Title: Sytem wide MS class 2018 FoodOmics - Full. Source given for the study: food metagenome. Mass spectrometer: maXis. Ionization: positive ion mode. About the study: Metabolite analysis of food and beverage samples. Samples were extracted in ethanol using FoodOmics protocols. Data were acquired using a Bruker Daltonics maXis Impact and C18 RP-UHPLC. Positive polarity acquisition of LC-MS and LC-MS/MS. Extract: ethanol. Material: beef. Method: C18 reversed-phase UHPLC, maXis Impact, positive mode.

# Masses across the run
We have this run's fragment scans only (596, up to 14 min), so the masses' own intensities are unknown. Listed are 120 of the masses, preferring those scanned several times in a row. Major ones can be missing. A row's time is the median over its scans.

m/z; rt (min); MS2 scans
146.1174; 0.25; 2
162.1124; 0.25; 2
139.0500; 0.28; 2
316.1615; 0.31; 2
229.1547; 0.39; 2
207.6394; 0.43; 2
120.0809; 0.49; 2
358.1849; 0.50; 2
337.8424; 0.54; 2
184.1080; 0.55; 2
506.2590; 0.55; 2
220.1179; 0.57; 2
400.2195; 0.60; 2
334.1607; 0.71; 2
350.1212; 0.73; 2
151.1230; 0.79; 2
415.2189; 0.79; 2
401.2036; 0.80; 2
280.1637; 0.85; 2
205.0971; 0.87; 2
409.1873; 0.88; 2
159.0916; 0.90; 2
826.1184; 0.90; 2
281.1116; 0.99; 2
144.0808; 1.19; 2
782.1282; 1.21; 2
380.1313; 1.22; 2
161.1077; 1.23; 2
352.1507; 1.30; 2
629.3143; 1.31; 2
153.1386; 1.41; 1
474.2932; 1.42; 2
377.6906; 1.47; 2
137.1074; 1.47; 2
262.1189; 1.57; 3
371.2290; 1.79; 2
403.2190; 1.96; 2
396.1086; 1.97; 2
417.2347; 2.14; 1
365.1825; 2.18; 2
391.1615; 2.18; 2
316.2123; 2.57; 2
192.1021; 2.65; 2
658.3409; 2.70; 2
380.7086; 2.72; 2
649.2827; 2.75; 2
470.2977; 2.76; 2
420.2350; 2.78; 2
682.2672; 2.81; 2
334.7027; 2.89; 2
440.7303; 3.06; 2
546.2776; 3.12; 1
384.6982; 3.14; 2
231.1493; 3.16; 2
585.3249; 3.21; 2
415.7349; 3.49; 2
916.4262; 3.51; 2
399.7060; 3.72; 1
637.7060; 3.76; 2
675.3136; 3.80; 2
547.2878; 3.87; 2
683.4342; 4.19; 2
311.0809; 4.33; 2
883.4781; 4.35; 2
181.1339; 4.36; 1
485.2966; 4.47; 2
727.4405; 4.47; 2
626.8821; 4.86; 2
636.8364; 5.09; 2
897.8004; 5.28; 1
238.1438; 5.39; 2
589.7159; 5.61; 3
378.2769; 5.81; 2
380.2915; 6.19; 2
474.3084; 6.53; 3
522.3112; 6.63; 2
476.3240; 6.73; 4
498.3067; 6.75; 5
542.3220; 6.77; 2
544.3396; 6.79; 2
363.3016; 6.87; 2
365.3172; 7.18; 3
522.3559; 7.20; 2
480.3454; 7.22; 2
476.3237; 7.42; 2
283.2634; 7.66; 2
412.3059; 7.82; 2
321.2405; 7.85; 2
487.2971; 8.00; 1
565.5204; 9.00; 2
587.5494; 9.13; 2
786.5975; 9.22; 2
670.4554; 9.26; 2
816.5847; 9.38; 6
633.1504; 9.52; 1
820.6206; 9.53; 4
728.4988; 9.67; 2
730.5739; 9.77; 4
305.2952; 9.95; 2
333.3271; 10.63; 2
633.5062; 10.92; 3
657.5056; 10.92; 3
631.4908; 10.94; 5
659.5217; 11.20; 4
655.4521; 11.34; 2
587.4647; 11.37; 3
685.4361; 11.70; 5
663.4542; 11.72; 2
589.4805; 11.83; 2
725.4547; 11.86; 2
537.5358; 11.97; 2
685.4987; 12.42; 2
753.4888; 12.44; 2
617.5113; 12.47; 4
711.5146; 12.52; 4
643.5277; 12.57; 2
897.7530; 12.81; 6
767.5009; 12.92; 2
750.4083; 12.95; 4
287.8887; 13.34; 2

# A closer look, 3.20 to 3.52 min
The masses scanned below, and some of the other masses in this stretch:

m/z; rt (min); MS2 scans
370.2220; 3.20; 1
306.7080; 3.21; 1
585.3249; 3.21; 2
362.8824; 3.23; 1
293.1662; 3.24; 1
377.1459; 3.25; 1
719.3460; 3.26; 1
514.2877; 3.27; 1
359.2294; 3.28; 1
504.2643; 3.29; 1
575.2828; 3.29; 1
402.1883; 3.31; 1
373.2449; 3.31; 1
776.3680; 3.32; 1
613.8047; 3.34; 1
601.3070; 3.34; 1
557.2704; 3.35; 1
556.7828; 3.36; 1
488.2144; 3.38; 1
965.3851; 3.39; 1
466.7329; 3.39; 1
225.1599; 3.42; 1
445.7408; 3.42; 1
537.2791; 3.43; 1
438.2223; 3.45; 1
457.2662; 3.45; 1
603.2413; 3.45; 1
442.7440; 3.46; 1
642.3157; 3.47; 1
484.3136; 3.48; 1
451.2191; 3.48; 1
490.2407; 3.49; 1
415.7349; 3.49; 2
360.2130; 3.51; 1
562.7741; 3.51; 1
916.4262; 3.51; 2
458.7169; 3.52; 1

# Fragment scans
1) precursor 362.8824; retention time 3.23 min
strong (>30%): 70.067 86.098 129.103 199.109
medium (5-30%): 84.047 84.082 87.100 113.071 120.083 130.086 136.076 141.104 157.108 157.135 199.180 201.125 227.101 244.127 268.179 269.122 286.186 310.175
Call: By mass alone: 157.108 C6H13N4O+, 136.076 C8H10NO+, 130.086 C6H12NO2+, 129.103 C6H13N2O+, 113.071 C5H9N2O+. No formula scored well. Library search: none.

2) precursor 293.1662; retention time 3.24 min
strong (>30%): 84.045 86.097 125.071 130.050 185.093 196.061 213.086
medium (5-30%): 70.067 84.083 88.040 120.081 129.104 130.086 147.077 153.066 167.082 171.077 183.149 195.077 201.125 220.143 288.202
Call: By mass alone: 120.081 C8H10N+. No formula scored well. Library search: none.

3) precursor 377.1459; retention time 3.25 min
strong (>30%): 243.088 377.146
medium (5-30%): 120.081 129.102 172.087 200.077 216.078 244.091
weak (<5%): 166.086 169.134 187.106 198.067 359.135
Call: Riboflavin, Cc1cc2nc3c(=O)[nH]c(=O)nc-3n(CC(O)C(O)C(O)CO)c2cc1C; C17H20N4O6, [M+H]+. No standard was run. Class: Pteridines and derivatives.
Peak formulas, by exact mass:
120.081 = C8H10N+
129.102 = C6H13N2O+
166.086 = C9H12NO2+
172.087 = C10H10N3+
198.067 = C11H8N3O+ (C6H13NO5 lost)
216.078 = C11H10N3O2+ (C6H11NO4 lost)
359.135 = C17H19N4O5+ (H2O lost)
377.146 = C17H21N4O6+ precursor
Chance of each structure for C17H20N4O6 [M+H]+:
Riboflavin, Cc1cc2nc3c(=O)[nH]c(=O)nc-3n(CC(O)C(O)C(O)CO)c2cc1C: 0.92
not listed: 0.08

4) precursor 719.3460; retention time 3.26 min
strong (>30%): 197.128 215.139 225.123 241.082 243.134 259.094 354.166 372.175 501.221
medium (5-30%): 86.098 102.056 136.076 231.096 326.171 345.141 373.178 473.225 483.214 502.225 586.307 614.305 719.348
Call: Likely formula C30H50N6O14 ([M+H]+, ion C30H51N6O14+). Class: Polypeptides.
Peak formulas, by exact mass:
86.098 = C5H12N+
102.056 = C4H8NO2+
136.076 = C8H10NO+
197.128 = C10H17N2O2+
215.139 = C10H19N2O3+
225.123 = C11H17N2O3+
231.096 = C7H13N5O4+•
241.082 = C10H13N2O5+
243.134 = C11H19N2O4+
326.171 = C15H24N3O5+
354.166 = C16H24N3O6+
483.214 = C14H35N4O14+
614.305 = C27H44N5O11+ (C3H7NO3 lost)
719.348 = C30H51N6O14+ precursor

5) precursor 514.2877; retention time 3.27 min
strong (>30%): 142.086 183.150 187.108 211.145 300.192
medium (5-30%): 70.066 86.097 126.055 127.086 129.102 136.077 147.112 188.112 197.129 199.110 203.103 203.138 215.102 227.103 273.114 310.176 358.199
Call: By mass alone: 142.086 C7H12NO2+, 86.097 C5H12N+. No formula scored well. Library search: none.

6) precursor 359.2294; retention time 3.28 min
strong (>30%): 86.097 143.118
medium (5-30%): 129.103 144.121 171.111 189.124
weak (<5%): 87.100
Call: Likely formula C16H30N4O5 ([M+H]+, ion C16H31N4O5+). Class: Polypeptides.
Peak formulas, by exact mass:
86.097 = C5H12N+
129.103 = C6H13N2O+
143.118 = C7H15N2O+
189.124 = C8H17N2O3+ (C8H14N2O2 lost)

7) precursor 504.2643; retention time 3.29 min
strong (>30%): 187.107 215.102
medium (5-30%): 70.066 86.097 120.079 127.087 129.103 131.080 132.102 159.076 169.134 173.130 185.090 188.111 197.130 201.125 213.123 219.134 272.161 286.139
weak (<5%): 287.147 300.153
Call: By mass alone: 169.134 C9H17N2O+, 132.102 C6H14NO2+, 127.087 C6H11N2O+, 86.097 C5H12N+, 70.066 C4H8N+. No formula scored well. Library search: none.

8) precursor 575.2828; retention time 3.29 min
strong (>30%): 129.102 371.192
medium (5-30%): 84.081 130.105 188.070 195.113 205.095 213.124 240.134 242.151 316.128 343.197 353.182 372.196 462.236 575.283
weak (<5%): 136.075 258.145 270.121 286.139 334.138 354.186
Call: Likely formula C27H38N6O8 ([M+H]+, ion C27H39N6O8+).
Peak formulas, by exact mass:
84.081 = C5H10N+
129.102 = C6H13N2O+
188.070 = C11H10NO2+
195.113 = C10H15N2O2+
213.124 = C10H17N2O3+
240.134 = C11H18N3O3+
242.151 = C11H20N3O3+
343.197 = C15H27N4O5+
353.182 = C16H25N4O5+
371.192 = C16H27N4O6+
462.236 = C22H32N5O6+ (C5H7NO2 lost)
575.283 = C27H39N6O8+ precursor

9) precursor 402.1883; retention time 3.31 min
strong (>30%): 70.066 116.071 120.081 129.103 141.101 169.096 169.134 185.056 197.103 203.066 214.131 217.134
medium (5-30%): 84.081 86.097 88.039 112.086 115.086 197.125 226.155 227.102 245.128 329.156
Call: By mass alone: 169.134 C9H17N2O+, 129.103 C6H13N2O+, 120.081 C8H10N+, 116.071 C5H10NO2+, 115.086 C5H11N2O+, 88.039 C3H6NO2+, 86.097 C5H12N+, 84.081 C5H10N+. No formula scored well. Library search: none.

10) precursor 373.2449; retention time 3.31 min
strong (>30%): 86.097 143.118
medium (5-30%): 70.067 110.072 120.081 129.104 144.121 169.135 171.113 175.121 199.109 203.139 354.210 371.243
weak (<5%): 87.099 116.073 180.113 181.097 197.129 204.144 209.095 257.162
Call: Likely formula C17H32N4O5 ([M+H]+, ion C17H33N4O5+).
Peak formulas, by exact mass:
86.097 = C5H12N+
110.072 = C5H8N3+
120.081 = C8H10N+
143.118 = C7H15N2O+
171.113 = C8H15N2O2+
199.109 = C9H15N2O3+ (C8H18N2O2 lost)
203.139 = C9H19N2O3+ (C8H14N2O2 lost)

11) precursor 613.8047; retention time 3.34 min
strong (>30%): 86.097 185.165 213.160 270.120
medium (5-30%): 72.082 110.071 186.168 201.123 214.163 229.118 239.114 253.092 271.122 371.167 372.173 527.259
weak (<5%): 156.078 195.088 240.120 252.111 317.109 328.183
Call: By mass alone: 110.071 C5H8N3+, 86.097 C5H12N+, 72.082 C4H10N+. No formula scored well. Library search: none.

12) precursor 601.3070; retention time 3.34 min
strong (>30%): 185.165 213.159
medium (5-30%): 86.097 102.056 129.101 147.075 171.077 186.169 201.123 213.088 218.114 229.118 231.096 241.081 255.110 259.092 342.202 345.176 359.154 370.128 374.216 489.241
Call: By mass alone: 86.097 C5H12N+. No formula scored well. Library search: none.

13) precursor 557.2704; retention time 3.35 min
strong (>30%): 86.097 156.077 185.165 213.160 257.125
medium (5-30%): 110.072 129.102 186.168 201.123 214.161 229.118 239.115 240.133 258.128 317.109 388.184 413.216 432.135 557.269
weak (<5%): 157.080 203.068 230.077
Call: Best ion formula, uncertain: C27H37N6O7+. This ion alone may not settle the call.
Peak formulas, by exact mass:
86.097 = C5H12N+
110.072 = C5H8N3+
129.102 = C6H13N2O+
156.077 = C6H10N3O2+
185.165 = C10H21N2O+
201.123 = C9H17N2O3+
203.068 = C8H7N6O+
213.160 = C11H21N2O2+
229.118 = C10H17N2O4+
230.077 = C8H12N3O5+
239.115 = C10H15N4O3+
257.125 = C10H17N4O4+
317.109 = C11H17N4O7+
388.184 = C15H26N5O7+ (C12H11N lost)
413.216 = C17H29N6O6+ (C10H8O lost)
557.269 = C27H37N6O7+ precursor

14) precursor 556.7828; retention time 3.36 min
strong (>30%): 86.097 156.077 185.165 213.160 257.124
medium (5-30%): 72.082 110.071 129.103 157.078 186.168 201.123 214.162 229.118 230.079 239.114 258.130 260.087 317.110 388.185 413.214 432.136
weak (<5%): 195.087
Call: By mass alone: 156.077 C6H10N3O2+, 129.103 C6H13N2O+, 110.071 C5H8N3+, 86.097 C5H12N+. No formula scored well. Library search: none.

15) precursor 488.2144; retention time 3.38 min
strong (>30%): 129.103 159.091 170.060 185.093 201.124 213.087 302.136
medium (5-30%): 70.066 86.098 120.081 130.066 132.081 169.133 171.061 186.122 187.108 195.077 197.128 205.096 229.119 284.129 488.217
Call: By mass alone: 159.091 C10H11N2+, 132.081 C9H10N+, 130.066 C9H8N+, 129.103 C6H13N2O+, 120.081 C8H10N+. No formula scored well. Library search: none.

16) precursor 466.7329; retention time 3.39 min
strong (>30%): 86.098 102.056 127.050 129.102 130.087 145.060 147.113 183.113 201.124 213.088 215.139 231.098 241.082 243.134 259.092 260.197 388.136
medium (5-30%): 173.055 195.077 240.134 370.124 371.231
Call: By mass alone: 173.055 C6H9N2O4+, 147.113 C6H15N2O2+, 145.060 C5H9N2O3+, 130.087 C6H12NO2+, 129.102 C6H13N2O+, 127.050 C5H7N2O2+. No formula scored well. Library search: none.

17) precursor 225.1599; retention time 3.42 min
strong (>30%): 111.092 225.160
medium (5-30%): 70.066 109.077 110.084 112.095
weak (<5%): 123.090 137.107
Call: Ion formula C12H21N2O2+; adduct and structure open.
Peak formulas, by exact mass:
70.066 = C4H8N+ (C8H13NO2 lost)
109.077 = C6H9N2+ (C6H12O2 lost)
111.092 = C6H11N2+ (C6H10O2 lost)
137.107 = C8H13N2+ (C4H8O2 lost)
225.160 = C12H21N2O2+ precursor

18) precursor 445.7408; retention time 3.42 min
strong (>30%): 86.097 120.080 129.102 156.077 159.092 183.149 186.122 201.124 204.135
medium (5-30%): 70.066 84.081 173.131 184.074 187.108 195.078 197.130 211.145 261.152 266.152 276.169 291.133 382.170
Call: By mass alone: 159.092 C10H11N2+, 86.097 C5H12N+, 84.081 C5H10N+, 70.066 C4H8N+. No formula scored well. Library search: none.

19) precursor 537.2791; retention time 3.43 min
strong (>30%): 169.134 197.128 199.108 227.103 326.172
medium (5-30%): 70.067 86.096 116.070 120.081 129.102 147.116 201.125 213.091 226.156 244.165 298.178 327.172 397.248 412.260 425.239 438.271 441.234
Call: By mass alone: 169.134 C9H17N2O+, 120.081 C8H10N+, 116.070 C5H10NO2+, 86.096 C5H12N+. No formula scored well. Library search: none.

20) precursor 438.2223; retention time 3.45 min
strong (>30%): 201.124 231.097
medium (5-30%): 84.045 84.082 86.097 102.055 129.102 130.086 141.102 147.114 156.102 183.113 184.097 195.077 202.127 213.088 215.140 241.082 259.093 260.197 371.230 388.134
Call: By mass alone: 156.102 C8H14NO2+, 102.055 C4H8NO2+, 86.097 C5H12N+, 84.045 C4H6NO+. No formula scored well. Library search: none.

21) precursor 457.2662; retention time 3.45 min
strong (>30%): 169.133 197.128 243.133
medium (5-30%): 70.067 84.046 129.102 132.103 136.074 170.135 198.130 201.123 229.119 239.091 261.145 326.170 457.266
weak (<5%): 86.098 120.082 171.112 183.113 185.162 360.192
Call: Best ion formula, uncertain: C21H37N4O7+.
Peak formulas, by exact mass:
120.082 = C8H10N+
129.102 = C6H13N2O+
169.133 = C9H17N2O+
183.113 = C9H15N2O2+
197.128 = C10H17N2O2+
201.123 = C9H17N2O3+
229.119 = C10H17N2O4+
261.145 = C11H21N2O5+ (C10H16N2O2 lost)
457.266 = C21H37N4O7+ precursor
Chance of each structure for C21H36N4O7 [M+H]+:
CCC(C)C(NC(=O)C(CCC(=O)O)NC(=O)C(NC(=O)C1CCCN1)C(C)C)C(=O)O (in silico): 0.05
CC(C)CC(NC(=O)C(CCC(=O)O)NC(=O)C(NC(=O)C1CCCN1)C(C)C)C(=O)O (in silico): 0.05
not listed: 0.90

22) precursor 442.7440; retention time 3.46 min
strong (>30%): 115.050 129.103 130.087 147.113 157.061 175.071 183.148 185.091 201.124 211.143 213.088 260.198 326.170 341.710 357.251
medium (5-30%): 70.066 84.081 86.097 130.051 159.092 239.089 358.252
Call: By mass alone: 159.092 C10H11N2+, 157.061 C6H9N2O3+, 147.113 C6H15N2O2+, 130.087 C6H12NO2+, 129.103 C6H13N2O+, 115.050 C4H7N2O2+, 86.097 C5H12N+, 84.081 C5H10N+. No formula scored well. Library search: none.

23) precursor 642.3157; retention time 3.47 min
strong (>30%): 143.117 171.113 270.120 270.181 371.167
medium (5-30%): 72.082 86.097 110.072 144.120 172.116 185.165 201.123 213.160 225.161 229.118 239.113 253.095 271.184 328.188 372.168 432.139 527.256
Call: By mass alone: 171.113 C8H15N2O2+, 110.072 C5H8N3+, 86.097 C5H12N+. No formula scored well. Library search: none.

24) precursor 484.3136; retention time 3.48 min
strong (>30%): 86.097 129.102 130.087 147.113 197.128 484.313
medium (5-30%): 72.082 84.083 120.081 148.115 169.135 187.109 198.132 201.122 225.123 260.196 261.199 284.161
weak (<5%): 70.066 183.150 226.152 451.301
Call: Likely formula C23H41N5O6 ([M+H]+, ion C23H42N5O6+). Class: Polypeptides.
Peak formulas, by exact mass:
70.066 = C4H8N+
86.097 = C5H12N+
120.081 = C8H10N+
129.102 = C6H13N2O+
130.087 = C6H12NO2+
147.113 = C6H15N2O2+
169.135 = C9H17N2O+
183.150 = C10H19N2O+
187.109 = C8H15N2O3+
197.128 = C10H17N2O2+
225.123 = C11H17N2O3+
226.152 = C6H20N5O4+
260.196 = C12H26N3O3+
284.161 = C13H22N3O4+
484.313 = C23H42N5O6+ precursor
Chance of each structure for C23H41N5O6 [M+H]+:
CCC(C)C(NC(=O)C1CCC(=O)N1)C(=O)NC(CC(C)C)C(=O)NC(CCCCN)C(=O)O (in silico): 0.05
CC(C)CC(NC(=O)C(CC(C)C)NC(=O)C1CCC(=O)N1)C(=O)NC(CCCCN)C(=O)O (in silico): 0.05
not listed: 0.90

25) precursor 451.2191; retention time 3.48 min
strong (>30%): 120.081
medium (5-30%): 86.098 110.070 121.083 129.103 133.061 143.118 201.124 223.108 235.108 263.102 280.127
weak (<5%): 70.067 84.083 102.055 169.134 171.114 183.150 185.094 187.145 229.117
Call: Best ion formula, uncertain: C21H31N4O7+. The call may need more than this one scan.
Peak formulas, by exact mass:
120.081 = C8H10N+
129.103 = C6H13N2O+
133.061 = C4H9N2O3+
143.118 = C7H15N2O+
169.134 = C9H17N2O+
187.145 = C9H19N2O2+
201.124 = C9H17N2O3+
223.108 = C11H15N2O3+
235.108 = C12H15N2O3+
263.102 = C13H15N2O4+ (C8H16N2O3 lost)
Chance of each structure for C21H30N4O7 [M+H]+:
CC(C)CC(NC(=O)CNC(=O)C(CC(=O)O)NC(=O)C(N)Cc1ccccc1)C(=O)O (in silico): 0.08
CCC(C)C(NC(=O)CNC(=O)C(CC(=O)O)NC(=O)C(N)Cc1ccccc1)C(=O)O (in silico): 0.03
not listed: 0.89

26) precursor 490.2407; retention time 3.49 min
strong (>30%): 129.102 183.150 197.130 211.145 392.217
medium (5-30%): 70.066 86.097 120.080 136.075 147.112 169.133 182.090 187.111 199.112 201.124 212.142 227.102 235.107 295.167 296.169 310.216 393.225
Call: By mass alone: 120.080 C8H10N+, 86.097 C5H12N+, 70.066 C4H8N+. No formula scored well. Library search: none.

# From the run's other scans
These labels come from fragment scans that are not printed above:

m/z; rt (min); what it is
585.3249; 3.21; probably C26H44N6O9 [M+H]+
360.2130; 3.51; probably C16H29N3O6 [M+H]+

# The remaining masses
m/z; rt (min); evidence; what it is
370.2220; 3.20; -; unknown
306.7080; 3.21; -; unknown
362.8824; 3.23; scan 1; unknown
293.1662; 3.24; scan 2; unknown
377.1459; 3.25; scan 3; Riboflavin, C17H20N4O6 [M+H]+
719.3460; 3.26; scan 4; probably C30H50N6O14 [M+H]+
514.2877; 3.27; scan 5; unknown
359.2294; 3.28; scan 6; probably C16H30N4O5 [M+H]+
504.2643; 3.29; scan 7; unknown
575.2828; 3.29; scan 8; probably C27H38N6O8 [M+H]+
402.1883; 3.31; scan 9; unknown
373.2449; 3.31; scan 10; probably C17H32N4O5 [M+H]+
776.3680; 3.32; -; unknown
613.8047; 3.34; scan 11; unknown
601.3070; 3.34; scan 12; unknown
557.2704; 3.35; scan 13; tentatively C27H37N6O7+
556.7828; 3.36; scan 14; unknown
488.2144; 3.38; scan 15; unknown
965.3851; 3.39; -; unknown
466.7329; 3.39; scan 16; unknown
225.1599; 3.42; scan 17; C12H21N2O2+
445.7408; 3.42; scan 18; unknown
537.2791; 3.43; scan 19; unknown
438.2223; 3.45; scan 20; unknown
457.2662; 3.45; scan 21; tentatively C21H37N4O7+
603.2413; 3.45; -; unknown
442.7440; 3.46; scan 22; unknown
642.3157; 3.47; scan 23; unknown
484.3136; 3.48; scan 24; probably C23H41N5O6 [M+H]+
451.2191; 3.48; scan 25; tentatively C21H31N4O7+
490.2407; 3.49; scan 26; unknown
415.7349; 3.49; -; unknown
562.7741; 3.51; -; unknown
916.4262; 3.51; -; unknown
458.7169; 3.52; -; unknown